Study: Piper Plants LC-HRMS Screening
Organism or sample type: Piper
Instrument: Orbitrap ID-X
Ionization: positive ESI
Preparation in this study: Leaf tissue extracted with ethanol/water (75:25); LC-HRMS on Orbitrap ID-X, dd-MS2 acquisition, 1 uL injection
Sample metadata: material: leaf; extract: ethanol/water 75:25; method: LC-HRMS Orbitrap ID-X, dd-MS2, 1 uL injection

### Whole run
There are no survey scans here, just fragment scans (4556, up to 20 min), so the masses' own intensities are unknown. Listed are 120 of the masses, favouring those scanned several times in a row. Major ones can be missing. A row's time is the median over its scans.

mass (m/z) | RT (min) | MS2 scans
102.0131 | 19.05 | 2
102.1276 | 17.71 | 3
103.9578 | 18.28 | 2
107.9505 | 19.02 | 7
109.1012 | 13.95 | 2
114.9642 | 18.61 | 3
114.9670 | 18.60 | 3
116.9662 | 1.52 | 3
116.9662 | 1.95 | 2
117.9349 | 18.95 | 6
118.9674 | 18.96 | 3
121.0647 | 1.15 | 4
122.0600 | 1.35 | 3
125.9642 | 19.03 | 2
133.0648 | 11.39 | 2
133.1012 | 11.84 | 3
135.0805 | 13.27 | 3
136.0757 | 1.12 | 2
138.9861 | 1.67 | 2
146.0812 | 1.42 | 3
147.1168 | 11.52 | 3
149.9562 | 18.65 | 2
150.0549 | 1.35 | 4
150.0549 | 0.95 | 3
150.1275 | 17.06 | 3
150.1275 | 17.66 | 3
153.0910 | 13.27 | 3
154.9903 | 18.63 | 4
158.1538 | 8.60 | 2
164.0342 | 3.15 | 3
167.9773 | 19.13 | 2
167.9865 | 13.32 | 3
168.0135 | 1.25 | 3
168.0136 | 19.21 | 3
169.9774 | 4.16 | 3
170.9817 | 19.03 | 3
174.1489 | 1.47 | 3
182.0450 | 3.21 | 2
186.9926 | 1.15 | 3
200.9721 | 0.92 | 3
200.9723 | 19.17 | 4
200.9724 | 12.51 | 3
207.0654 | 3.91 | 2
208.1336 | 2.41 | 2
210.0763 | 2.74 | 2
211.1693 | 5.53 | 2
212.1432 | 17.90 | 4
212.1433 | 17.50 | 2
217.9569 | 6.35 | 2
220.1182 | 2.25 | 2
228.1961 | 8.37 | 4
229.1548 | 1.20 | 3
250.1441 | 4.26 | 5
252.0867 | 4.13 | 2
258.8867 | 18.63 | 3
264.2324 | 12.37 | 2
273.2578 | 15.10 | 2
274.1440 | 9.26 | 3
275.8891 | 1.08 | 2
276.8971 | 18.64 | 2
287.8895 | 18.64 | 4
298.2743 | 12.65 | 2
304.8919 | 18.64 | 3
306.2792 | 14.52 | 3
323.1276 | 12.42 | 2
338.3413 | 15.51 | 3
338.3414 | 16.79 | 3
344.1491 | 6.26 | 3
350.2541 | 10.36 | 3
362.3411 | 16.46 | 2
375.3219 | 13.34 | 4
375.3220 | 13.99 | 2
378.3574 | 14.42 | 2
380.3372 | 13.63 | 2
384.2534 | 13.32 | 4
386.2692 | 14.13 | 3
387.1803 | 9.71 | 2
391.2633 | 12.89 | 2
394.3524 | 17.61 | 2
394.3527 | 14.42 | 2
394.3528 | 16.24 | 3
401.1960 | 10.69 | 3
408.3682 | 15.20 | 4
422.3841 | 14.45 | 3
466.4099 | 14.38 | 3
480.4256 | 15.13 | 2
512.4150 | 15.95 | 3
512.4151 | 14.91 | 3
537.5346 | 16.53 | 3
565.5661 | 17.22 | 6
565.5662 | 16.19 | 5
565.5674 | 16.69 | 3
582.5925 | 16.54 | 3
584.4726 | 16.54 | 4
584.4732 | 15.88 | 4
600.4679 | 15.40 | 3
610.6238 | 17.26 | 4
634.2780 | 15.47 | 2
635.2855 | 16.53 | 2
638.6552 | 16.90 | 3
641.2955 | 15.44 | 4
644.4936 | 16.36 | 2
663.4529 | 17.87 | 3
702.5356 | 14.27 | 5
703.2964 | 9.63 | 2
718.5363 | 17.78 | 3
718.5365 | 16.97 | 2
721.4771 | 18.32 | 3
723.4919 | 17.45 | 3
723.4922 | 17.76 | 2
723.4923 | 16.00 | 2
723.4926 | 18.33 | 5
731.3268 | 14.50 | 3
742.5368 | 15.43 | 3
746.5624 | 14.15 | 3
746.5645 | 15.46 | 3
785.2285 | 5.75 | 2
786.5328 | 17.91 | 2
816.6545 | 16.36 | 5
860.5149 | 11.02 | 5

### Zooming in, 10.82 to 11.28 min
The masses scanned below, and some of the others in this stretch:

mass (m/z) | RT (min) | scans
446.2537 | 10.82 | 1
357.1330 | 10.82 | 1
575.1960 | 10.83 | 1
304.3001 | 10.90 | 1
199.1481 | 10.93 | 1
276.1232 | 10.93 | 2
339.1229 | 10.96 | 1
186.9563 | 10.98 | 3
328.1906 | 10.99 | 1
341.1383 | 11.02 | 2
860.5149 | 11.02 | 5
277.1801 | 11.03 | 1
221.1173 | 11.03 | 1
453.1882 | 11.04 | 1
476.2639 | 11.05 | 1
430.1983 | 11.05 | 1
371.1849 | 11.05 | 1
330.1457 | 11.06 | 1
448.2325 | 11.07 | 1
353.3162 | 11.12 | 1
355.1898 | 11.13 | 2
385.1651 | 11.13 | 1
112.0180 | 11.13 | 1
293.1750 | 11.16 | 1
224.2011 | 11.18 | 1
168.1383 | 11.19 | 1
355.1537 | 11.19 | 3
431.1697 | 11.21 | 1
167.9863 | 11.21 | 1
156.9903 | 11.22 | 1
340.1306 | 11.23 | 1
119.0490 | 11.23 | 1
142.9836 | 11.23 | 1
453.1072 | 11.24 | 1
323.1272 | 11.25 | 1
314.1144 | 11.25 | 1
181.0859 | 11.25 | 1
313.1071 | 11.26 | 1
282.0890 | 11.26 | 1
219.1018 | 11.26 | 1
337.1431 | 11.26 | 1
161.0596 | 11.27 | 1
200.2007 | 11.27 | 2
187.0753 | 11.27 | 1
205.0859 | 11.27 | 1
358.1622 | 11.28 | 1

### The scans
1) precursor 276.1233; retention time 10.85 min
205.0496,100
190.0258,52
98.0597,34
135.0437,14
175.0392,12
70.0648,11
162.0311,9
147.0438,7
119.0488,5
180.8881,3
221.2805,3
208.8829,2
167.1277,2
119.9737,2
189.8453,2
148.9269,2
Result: Ion C15H18NO4+, likely [M+H]+ of C15H17NO4; structure open. (p = 0.99).
Candidates for C15H17NO4 [M+H]+, with the chance of each: COc1cc2c(cc1C=CC(=O)N1CCCC1)OCO2 0.49 | COc1cc(C=CC(=O)N2CCCC2)cc2c1OCO2 0.05 | none of these 0.46
Annotated peaks: m/z 205.0496 C11H9O4+ loss of C4H9N | m/z 190.0258 C10H6O4+• | m/z 175.0392 C10H7O3+ | m/z 147.0438 C9H7O2+ | m/z 135.0437 C8H7O2+ | m/z 119.0488 C8H7O+ | m/z 98.0597 C5H8NO+ | m/z 70.0648 C4H8N+

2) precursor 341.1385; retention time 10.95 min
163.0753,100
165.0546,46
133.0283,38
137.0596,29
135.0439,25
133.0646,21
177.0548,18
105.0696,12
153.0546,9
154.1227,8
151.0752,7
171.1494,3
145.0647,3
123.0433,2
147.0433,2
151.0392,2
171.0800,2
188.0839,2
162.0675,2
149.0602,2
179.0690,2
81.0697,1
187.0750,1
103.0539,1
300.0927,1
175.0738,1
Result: The ion is C20H21O5+. (p = 1.00).
Candidates for C20H20O5 [M+H]+, with the chance of each: Futoenone, COC1=CC23CC(CC(c4ccc5c(c4)OCO5)C2C)OC3=CC1=O 0.06 | Burchellin, C=CCC12C=C(OC)C(=O)C=C1OC(c1ccc3c(c1)OCO3)C2C 0.04 | C=CCC12C(=O)C=C(OC)C(=O)C1C(c1ccc3c(c1)OCO3)C2C 0.03 | none of these 0.87
Annotated peaks: m/z 177.0548 C10H9O3+ | m/z 165.0546 C9H9O3+ | m/z 163.0753 C10H11O2+ | m/z 153.0546 C8H9O3+ | m/z 151.0752 C9H11O2+ | m/z 137.0596 C8H9O2+ | m/z 135.0439 C8H7O2+ | m/z 133.0646 C9H9O+ | m/z 133.0283 C8H5O2+ | m/z 105.0696 C8H9+

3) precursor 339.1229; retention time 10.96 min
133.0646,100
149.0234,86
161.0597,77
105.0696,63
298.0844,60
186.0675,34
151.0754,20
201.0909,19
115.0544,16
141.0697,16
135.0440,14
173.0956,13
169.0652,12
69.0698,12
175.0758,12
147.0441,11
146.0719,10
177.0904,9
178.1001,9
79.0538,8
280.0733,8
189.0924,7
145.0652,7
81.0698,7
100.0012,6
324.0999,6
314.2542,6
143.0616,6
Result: The ion is C20H19O5+. (p = 0.92).
Annotated peaks: m/z 201.0909 C13H13O2+ | m/z 186.0675 C12H10O2+• | m/z 177.0904 C11H13O2+ | m/z 175.0758 C11H11O2+ | m/z 173.0956 C12H13O+ | m/z 169.0652 C12H9O+ | m/z 161.0597 C10H9O2+ | m/z 151.0754 C9H11O2+ | m/z 149.0234 C8H5O3+ | m/z 147.0441 C9H7O2+ | m/z 145.0652 C10H9O+ | m/z 141.0697 C11H9+ | m/z 135.0440 C8H7O2+ | m/z 133.0646 C9H9O+ | m/z 115.0544 C9H7+ | m/z 105.0696 C8H9+ | m/z 81.0698 C6H9+ | m/z 79.0538 C6H7+ | m/z 69.0698 C5H9+

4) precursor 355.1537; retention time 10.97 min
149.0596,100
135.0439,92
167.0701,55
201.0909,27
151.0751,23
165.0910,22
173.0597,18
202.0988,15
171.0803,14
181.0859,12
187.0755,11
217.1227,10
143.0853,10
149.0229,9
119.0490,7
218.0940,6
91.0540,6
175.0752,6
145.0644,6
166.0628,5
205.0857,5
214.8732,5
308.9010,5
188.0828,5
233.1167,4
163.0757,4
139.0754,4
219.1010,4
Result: The ion is C21H23O5+. (p = 1.00).
Annotated peaks: m/z 233.1167 C14H17O3+ | m/z 219.1010 C13H15O3+ | m/z 217.1227 C14H17O2+ | m/z 205.0857 C12H13O3+ | m/z 202.0988 C13H14O2+• | m/z 201.0909 C13H13O2+ | m/z 187.0755 C12H11O2+ | m/z 181.0859 C10H13O3+ | m/z 175.0752 C11H11O2+ | m/z 173.0597 C11H9O2+ | m/z 171.0803 C12H11O+ | m/z 167.0701 C9H11O3+ | m/z 165.0910 C10H13O2+ | m/z 163.0757 C10H11O2+ | m/z 151.0751 C9H11O2+ | m/z 149.0596 C9H9O2+ | m/z 149.0229 C8H5O3+ | m/z 145.0644 C10H9O+ | m/z 143.0853 C11H11+ | m/z 139.0754 C8H11O2+ | m/z 135.0439 C8H7O2+ | m/z 119.0490 C8H7O+ | m/z 91.0540 C7H7+

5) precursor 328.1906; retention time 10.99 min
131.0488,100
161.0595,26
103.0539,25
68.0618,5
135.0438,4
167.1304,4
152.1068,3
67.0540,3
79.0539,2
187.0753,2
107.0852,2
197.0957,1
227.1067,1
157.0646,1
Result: The ion is C20H26NO3+. (p = 1.00). Likely class: Benzodioxoles.
Annotated peaks: m/z 161.0595 C10H9O2+ | m/z 135.0438 C8H7O2+ | m/z 131.0488 C9H7O+ | m/z 103.0539 C8H7+

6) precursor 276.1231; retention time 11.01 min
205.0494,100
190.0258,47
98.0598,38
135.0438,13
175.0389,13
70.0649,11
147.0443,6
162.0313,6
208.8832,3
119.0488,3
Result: Ion C15H18NO4+, likely [M+H]+ of C15H17NO4; structure open. (p = 0.99).
Candidates for C15H17NO4 [M+H]+, with the chance of each: COc1cc2c(cc1C=CC(=O)N1CCCC1)OCO2 0.49 | COc1cc(C=CC(=O)N2CCCC2)cc2c1OCO2 0.05 | none of these 0.46
Annotated peaks: m/z 205.0494 C11H9O4+ loss of C4H9N | m/z 190.0258 C10H6O4+• | m/z 175.0389 C10H7O3+ | m/z 147.0443 C9H7O2+ | m/z 135.0438 C8H7O2+ | m/z 98.0598 C5H8NO+ | m/z 70.0649 C4H8N+

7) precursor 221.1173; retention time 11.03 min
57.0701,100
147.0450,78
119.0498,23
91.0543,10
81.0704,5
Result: Ion C13H17O3+, likely [M+H]+ of C13H16O3; structure open. (p = 0.98).
Candidates for C13H16O3 [M+H]+, with the chance of each: 3-(3-tert-butyl-4-hydroxyphenyl)prop-2-enoic acid, CC(C)(C)c1cc(C=CC(=O)O)ccc1O 0.14 | 3-(5-tert-butyl-2-hydroxyphenyl)prop-2-enoic acid, CC(C)(C)c1ccc(O)c(C=CC(=O)O)c1 0.06 | none of these 0.80
Annotated peaks: m/z 119.0498 C8H7O+ | m/z 91.0543 C7H7+ | m/z 81.0704 C6H9+ | m/z 57.0701 C4H9+

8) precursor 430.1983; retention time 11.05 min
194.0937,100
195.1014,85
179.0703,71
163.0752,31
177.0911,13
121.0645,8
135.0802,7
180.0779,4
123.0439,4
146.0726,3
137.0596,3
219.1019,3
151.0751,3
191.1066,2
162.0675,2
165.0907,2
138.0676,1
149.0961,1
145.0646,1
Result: Tentative formulas, best first: C20H33NO7P+ 0.44. Small ions: 135.0802 C9H11O+, 121.0645 C8H9O+.

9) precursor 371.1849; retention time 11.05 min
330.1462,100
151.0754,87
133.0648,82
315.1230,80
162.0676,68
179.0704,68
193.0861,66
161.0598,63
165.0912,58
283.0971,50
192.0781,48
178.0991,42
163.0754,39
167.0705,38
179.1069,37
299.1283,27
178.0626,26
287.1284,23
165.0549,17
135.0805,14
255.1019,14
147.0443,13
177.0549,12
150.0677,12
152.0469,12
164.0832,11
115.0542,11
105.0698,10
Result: The ion is C22H27O5+. (p = 1.00).
Annotated peaks: m/z 330.1462 C19H22O5+• | m/z 315.1230 C18H19O5+ loss of C4H8 | m/z 299.1283 C18H19O4+ loss of C4H8O | m/z 287.1284 C17H19O4+ loss of C5H8O | m/z 255.1019 C16H15O3+ | m/z 193.0861 C11H13O3+ | m/z 192.0781 C11H12O3+• | m/z 179.1069 C11H15O2+ | m/z 179.0704 C10H11O3+ | m/z 178.0991 C11H14O2+• | m/z 178.0626 C10H10O3+• | m/z 177.0549 C10H9O3+ | m/z 167.0705 C9H11O3+ | m/z 165.0912 C10H13O2+ | m/z 165.0549 C9H9O3+ | m/z 164.0832 C10H12O2+• | m/z 163.0754 C10H11O2+ | m/z 162.0676 C10H10O2+• | m/z 161.0598 C10H9O2+ | m/z 152.0469 C8H8O3+• | m/z 151.0754 C9H11O2+ | m/z 150.0677 C9H10O2+• | m/z 147.0443 C9H7O2+ | m/z 135.0805 C9H11O+ | m/z 133.0648 C9H9O+ | m/z 115.0542 C9H7+ | m/z 105.0698 C8H9+

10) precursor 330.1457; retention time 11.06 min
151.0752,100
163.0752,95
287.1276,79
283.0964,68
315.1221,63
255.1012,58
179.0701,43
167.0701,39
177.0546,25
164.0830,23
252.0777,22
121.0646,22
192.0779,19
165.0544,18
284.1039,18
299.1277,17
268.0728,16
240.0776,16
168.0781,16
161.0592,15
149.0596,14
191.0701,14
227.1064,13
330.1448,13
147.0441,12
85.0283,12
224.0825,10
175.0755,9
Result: Losses from the precursor: C2H6O to 284.1039. Small ions: 121.0646 C8H9O+, 85.0283 C4H5O2+.

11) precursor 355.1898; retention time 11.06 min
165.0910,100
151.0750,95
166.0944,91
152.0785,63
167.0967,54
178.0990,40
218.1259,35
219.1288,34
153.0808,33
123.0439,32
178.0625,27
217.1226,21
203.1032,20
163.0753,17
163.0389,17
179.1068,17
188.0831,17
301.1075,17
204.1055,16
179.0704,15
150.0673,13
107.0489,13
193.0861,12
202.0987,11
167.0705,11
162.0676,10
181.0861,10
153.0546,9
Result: Ion C22H27O4+, likely [M+H]+ of C22H26O4; structure open. (p = 0.74).
Annotated peaks: m/z 217.1226 C14H17O2+ | m/z 202.0987 C13H14O2+• | m/z 193.0861 C11H13O3+ | m/z 188.0831 C12H12O2+• | m/z 181.0861 C10H13O3+ | m/z 179.1068 C11H15O2+ | m/z 179.0704 C10H11O3+ | m/z 178.0990 C11H14O2+• | m/z 178.0625 C10H10O3+• | m/z 167.0705 C9H11O3+ | m/z 165.0910 C10H13O2+ | m/z 163.0753 C10H11O2+ | m/z 163.0389 C9H7O3+ | m/z 162.0676 C10H10O2+• | m/z 153.0546 C8H9O3+ | m/z 151.0750 C9H11O2+ | m/z 150.0673 C9H10O2+• | m/z 123.0439 C7H7O2+ | m/z 107.0489 C7H7O+

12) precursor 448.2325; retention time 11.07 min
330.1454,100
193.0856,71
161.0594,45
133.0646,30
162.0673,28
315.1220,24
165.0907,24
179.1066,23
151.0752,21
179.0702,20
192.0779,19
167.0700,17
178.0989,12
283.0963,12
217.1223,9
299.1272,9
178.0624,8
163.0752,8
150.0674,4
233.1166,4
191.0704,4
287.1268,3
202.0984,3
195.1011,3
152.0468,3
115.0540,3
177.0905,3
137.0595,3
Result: [M+NH4]+ of C24H30O7; probably C=CCc1cc(OC)c(OC(C)C(OC(C)=O)c2ccc(OC)c(OC)c2)c(OC)c1 or a near isomer. (p = 0.77).
Annotated peaks: m/z 330.1454 C19H22O5+• | m/z 315.1220 C18H19O5+ | m/z 299.1272 C18H19O4+ | m/z 217.1223 C14H17O2+ | m/z 193.0856 C11H13O3+ | m/z 192.0779 C11H12O3+• | m/z 179.1066 C11H15O2+ | m/z 179.0702 C10H11O3+ | m/z 178.0989 C11H14O2+• | m/z 167.0700 C9H11O3+ | m/z 165.0907 C10H13O2+ | m/z 163.0752 C10H11O2+ | m/z 162.0673 C10H10O2+• | m/z 161.0594 C10H9O2+ | m/z 151.0752 C9H11O2+ | m/z 133.0646 C9H9O+

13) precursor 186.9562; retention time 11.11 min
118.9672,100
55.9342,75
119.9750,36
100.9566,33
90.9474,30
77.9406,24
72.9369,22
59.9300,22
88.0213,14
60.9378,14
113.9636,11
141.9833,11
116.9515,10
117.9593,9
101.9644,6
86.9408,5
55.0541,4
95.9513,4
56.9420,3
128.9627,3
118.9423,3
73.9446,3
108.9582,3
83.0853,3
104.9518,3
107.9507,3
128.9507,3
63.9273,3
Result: Reads as inorganic or metal-containing ion. (p = 0.80)

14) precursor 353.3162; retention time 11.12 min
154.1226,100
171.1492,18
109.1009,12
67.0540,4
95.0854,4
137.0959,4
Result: Ion C21H41N2O2+, likely [M+H]+ of C21H40N2O2; structure open. (p = 0.89).
Annotated peaks: m/z 171.1492 C9H19N2O+ | m/z 154.1226 C9H16NO+ | m/z 109.1009 C8H13+ | m/z 95.0854 C7H11+ | m/z 67.0540 C5H7+

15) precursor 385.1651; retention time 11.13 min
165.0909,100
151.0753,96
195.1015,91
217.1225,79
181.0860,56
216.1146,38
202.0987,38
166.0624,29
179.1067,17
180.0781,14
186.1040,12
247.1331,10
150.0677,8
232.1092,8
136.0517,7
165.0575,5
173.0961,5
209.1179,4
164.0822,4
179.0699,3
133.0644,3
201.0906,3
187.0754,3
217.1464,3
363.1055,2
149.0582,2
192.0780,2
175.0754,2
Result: Ion formula probably C22H25O6+. (p = 0.69).
Annotated peaks: m/z 247.1331 C15H19O3+ | m/z 217.1225 C14H17O2+ | m/z 216.1146 C14H16O2+• | m/z 202.0987 C13H14O2+• | m/z 195.1015 C11H15O3+ | m/z 186.1040 C13H14O+• | m/z 181.0860 C10H13O3+ | m/z 180.0781 C10H12O3+• | m/z 179.1067 C11H15O2+ | m/z 173.0961 C12H13O+ | m/z 166.0624 C9H10O3+• | m/z 165.0909 C10H13O2+ | m/z 151.0753 C9H11O2+

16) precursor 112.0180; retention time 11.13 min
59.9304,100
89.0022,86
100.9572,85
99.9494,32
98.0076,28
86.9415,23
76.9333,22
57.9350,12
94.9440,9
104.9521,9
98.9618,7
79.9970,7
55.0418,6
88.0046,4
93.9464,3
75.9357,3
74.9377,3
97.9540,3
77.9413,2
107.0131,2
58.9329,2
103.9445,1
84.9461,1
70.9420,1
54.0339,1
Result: Reads as inorganic or metal-containing ion. (p = 0.80)

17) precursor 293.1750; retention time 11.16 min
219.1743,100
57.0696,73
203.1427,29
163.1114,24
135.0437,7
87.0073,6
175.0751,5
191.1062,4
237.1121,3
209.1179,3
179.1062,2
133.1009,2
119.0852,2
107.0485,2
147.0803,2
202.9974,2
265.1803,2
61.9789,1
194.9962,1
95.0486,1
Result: Ion C17H25O4+, likely [M+H]+ of C17H24O4; structure open. (p = 0.99).
Candidates for C17H24O4 [M+H]+, with the chance of each: 3-(3,5-ditert-butyl-4-hydroxyphenyl)-2-oxopropanoic acid, CC(C)(C)c1cc(CC(=O)C(=O)O)cc(C(C)(C)C)c1O 0.48 | none of these 0.52
Annotated peaks: m/z 219.1743 C15H23O+ loss of C2H2O3 | m/z 203.1427 C14H19O+ loss of C3H6O3 | m/z 175.0751 C11H11O2+ | m/z 163.1114 C11H15O+ | m/z 135.0437 C8H7O2+ | m/z 87.0073 C3H3O3+ | m/z 57.0696 C4H9+

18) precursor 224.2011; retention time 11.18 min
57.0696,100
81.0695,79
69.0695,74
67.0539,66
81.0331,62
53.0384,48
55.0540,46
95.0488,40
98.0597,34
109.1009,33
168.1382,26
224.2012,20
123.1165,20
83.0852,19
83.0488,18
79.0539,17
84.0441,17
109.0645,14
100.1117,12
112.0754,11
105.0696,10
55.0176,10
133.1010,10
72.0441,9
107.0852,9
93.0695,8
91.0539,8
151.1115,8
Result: Putatively Pellitorine (C14H25NO, [M+H]+): CCCCCC=CC=CC(=O)NCC(C)C. Compound class: Lipids and lipid-like molecules / Fatty Acyls.
Annotated peaks: m/z 224.2012 precursor | m/z 168.1382 C10H18NO+ loss of C4H8 | m/z 151.1115 C10H15O+ loss of C4H11N | m/z 123.1165 C9H15+ | m/z 109.1009 C8H13+ | m/z 109.0645 C7H9O+ | m/z 98.0597 C5H8NO+ | m/z 95.0488 C6H7O+ | m/z 93.0695 C7H9+ | m/z 84.0441 C4H6NO+ | m/z 83.0852 C6H11+ | m/z 83.0488 C5H7O+ | m/z 81.0695 C6H9+ | m/z 81.0331 C5H5O+ | m/z 79.0539 C6H7+ | m/z 69.0695 C5H9+ | m/z 67.0539 C5H7+ | m/z 57.0696 C4H9+ | m/z 55.0540 C4H7+ | m/z 55.0176 C3H3O+ | m/z 53.0384 C4H5+

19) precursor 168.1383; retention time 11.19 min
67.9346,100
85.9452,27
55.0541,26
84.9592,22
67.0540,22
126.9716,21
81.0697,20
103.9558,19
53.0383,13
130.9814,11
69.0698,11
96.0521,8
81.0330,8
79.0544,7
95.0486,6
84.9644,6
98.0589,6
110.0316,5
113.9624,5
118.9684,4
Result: The ion is C10H18NO+. Possibly formed in the source. Much of the strong signal is not assigned to this ion.

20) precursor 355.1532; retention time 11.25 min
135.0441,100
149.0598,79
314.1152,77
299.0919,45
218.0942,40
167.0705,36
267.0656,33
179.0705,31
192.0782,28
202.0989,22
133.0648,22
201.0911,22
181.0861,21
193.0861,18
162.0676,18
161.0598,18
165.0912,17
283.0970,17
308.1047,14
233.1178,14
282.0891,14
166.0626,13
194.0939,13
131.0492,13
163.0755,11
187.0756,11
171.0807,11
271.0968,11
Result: Ion C21H23O5+, likely [M+H]+ of C21H22O5; structure open. (p = 0.75).
Annotated peaks: m/z 314.1152 C18H18O5+• | m/z 308.1047 C19H16O4+• | m/z 299.0919 C17H15O5+ loss of C4H8 | m/z 283.0970 C17H15O4+ loss of C4H8O | m/z 282.0891 C17H14O4+• | m/z 271.0968 C16H15O4+ loss of C5H8O | m/z 267.0656 C16H11O4+ loss of C5H12O | m/z 218.0942 C13H14O3+• | m/z 202.0989 C13H14O2+• | m/z 201.0911 C13H13O2+ | m/z 194.0939 C11H14O3+• | m/z 193.0861 C11H13O3+ | m/z 192.0782 C11H12O3+• | m/z 187.0756 C12H11O2+ | m/z 181.0861 C10H13O3+ | m/z 179.0705 C10H11O3+ | m/z 171.0807 C12H11O+ | m/z 167.0705 C9H11O3+ | m/z 166.0626 C9H10O3+• | m/z 165.0912 C10H13O2+ | m/z 163.0755 C10H11O2+ | m/z 162.0676 C10H10O2+• | m/z 161.0598 C10H9O2+ | m/z 149.0598 C9H9O2+ | m/z 135.0441 C8H7O2+ | m/z 133.0648 C9H9O+ | m/z 131.0492 C9H7O+

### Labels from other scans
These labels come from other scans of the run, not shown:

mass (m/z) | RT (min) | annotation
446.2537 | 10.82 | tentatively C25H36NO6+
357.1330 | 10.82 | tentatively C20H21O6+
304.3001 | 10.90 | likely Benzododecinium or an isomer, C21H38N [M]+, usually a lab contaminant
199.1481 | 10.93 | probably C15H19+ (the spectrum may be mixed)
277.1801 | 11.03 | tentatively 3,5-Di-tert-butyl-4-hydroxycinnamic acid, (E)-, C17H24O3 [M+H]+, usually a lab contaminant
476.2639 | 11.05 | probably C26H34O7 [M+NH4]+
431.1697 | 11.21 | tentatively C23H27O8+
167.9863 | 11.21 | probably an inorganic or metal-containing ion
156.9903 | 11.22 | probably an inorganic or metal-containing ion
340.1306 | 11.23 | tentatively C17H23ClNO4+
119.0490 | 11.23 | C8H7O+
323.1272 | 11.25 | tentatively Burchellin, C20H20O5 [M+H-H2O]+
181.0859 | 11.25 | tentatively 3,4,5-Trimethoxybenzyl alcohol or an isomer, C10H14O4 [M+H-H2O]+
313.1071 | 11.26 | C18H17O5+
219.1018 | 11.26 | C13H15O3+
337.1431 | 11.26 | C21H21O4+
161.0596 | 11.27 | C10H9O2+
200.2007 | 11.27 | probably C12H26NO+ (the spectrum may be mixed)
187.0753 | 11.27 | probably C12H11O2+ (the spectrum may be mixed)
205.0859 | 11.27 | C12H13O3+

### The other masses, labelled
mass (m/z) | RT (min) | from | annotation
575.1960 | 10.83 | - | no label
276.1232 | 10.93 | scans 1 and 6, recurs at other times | probably C15H17NO4 [M+H]+ (perhaps background, or a peak's tail)
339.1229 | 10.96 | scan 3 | C20H19O5+
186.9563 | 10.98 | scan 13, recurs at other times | probably an inorganic or metal-containing ion (perhaps background, or a peak's tail)
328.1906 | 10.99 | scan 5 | C20H26NO3+
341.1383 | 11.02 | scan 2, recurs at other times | C20H21O5+ (perhaps background, or a peak's tail)
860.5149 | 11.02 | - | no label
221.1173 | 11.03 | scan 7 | probably C13H16O3 [M+H]+
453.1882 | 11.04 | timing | probably [M+Na]+ of the molecule that gives 448.2325 (C24H30O7)
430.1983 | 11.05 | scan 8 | no label
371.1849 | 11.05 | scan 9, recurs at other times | C22H27O5+ (perhaps background, or a peak's tail)
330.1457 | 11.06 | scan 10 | no label
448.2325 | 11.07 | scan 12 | likely C=CCc1cc(OC)c(OC(C)C(OC(C)=O)c2ccc(OC)c(OC)c2)c(OC)c1 or an isomer, C24H30O7 [M+NH4]+
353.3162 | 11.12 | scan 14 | probably C21H40N2O2 [M+H]+
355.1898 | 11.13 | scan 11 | probably C22H26O4 [M+H]+
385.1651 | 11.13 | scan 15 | tentatively C22H25O6+
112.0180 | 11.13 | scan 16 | probably an inorganic or metal-containing ion
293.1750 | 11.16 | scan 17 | probably C17H24O4 [M+H]+
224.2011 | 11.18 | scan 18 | putatively Pellitorine, C14H25NO [M+H]+
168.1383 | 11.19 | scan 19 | probably C10H18NO+ (the spectrum may be mixed)
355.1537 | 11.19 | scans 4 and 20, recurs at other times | probably C21H22O5 [M+H]+ (perhaps background, or a peak's tail)
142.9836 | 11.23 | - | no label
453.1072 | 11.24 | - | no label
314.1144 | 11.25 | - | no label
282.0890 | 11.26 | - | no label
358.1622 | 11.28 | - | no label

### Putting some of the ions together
- At 11.07 min, 2 masses probably come from one molecule, likely C=CCc1cc(OC)c(OC(C)C(OC(C)=O)c2ccc(OC)c(OC)c2)c(OC)c1 or an isomer (C24H30O7): 448.2325 [M+NH4]+ and 453.1882 [M+Na]+.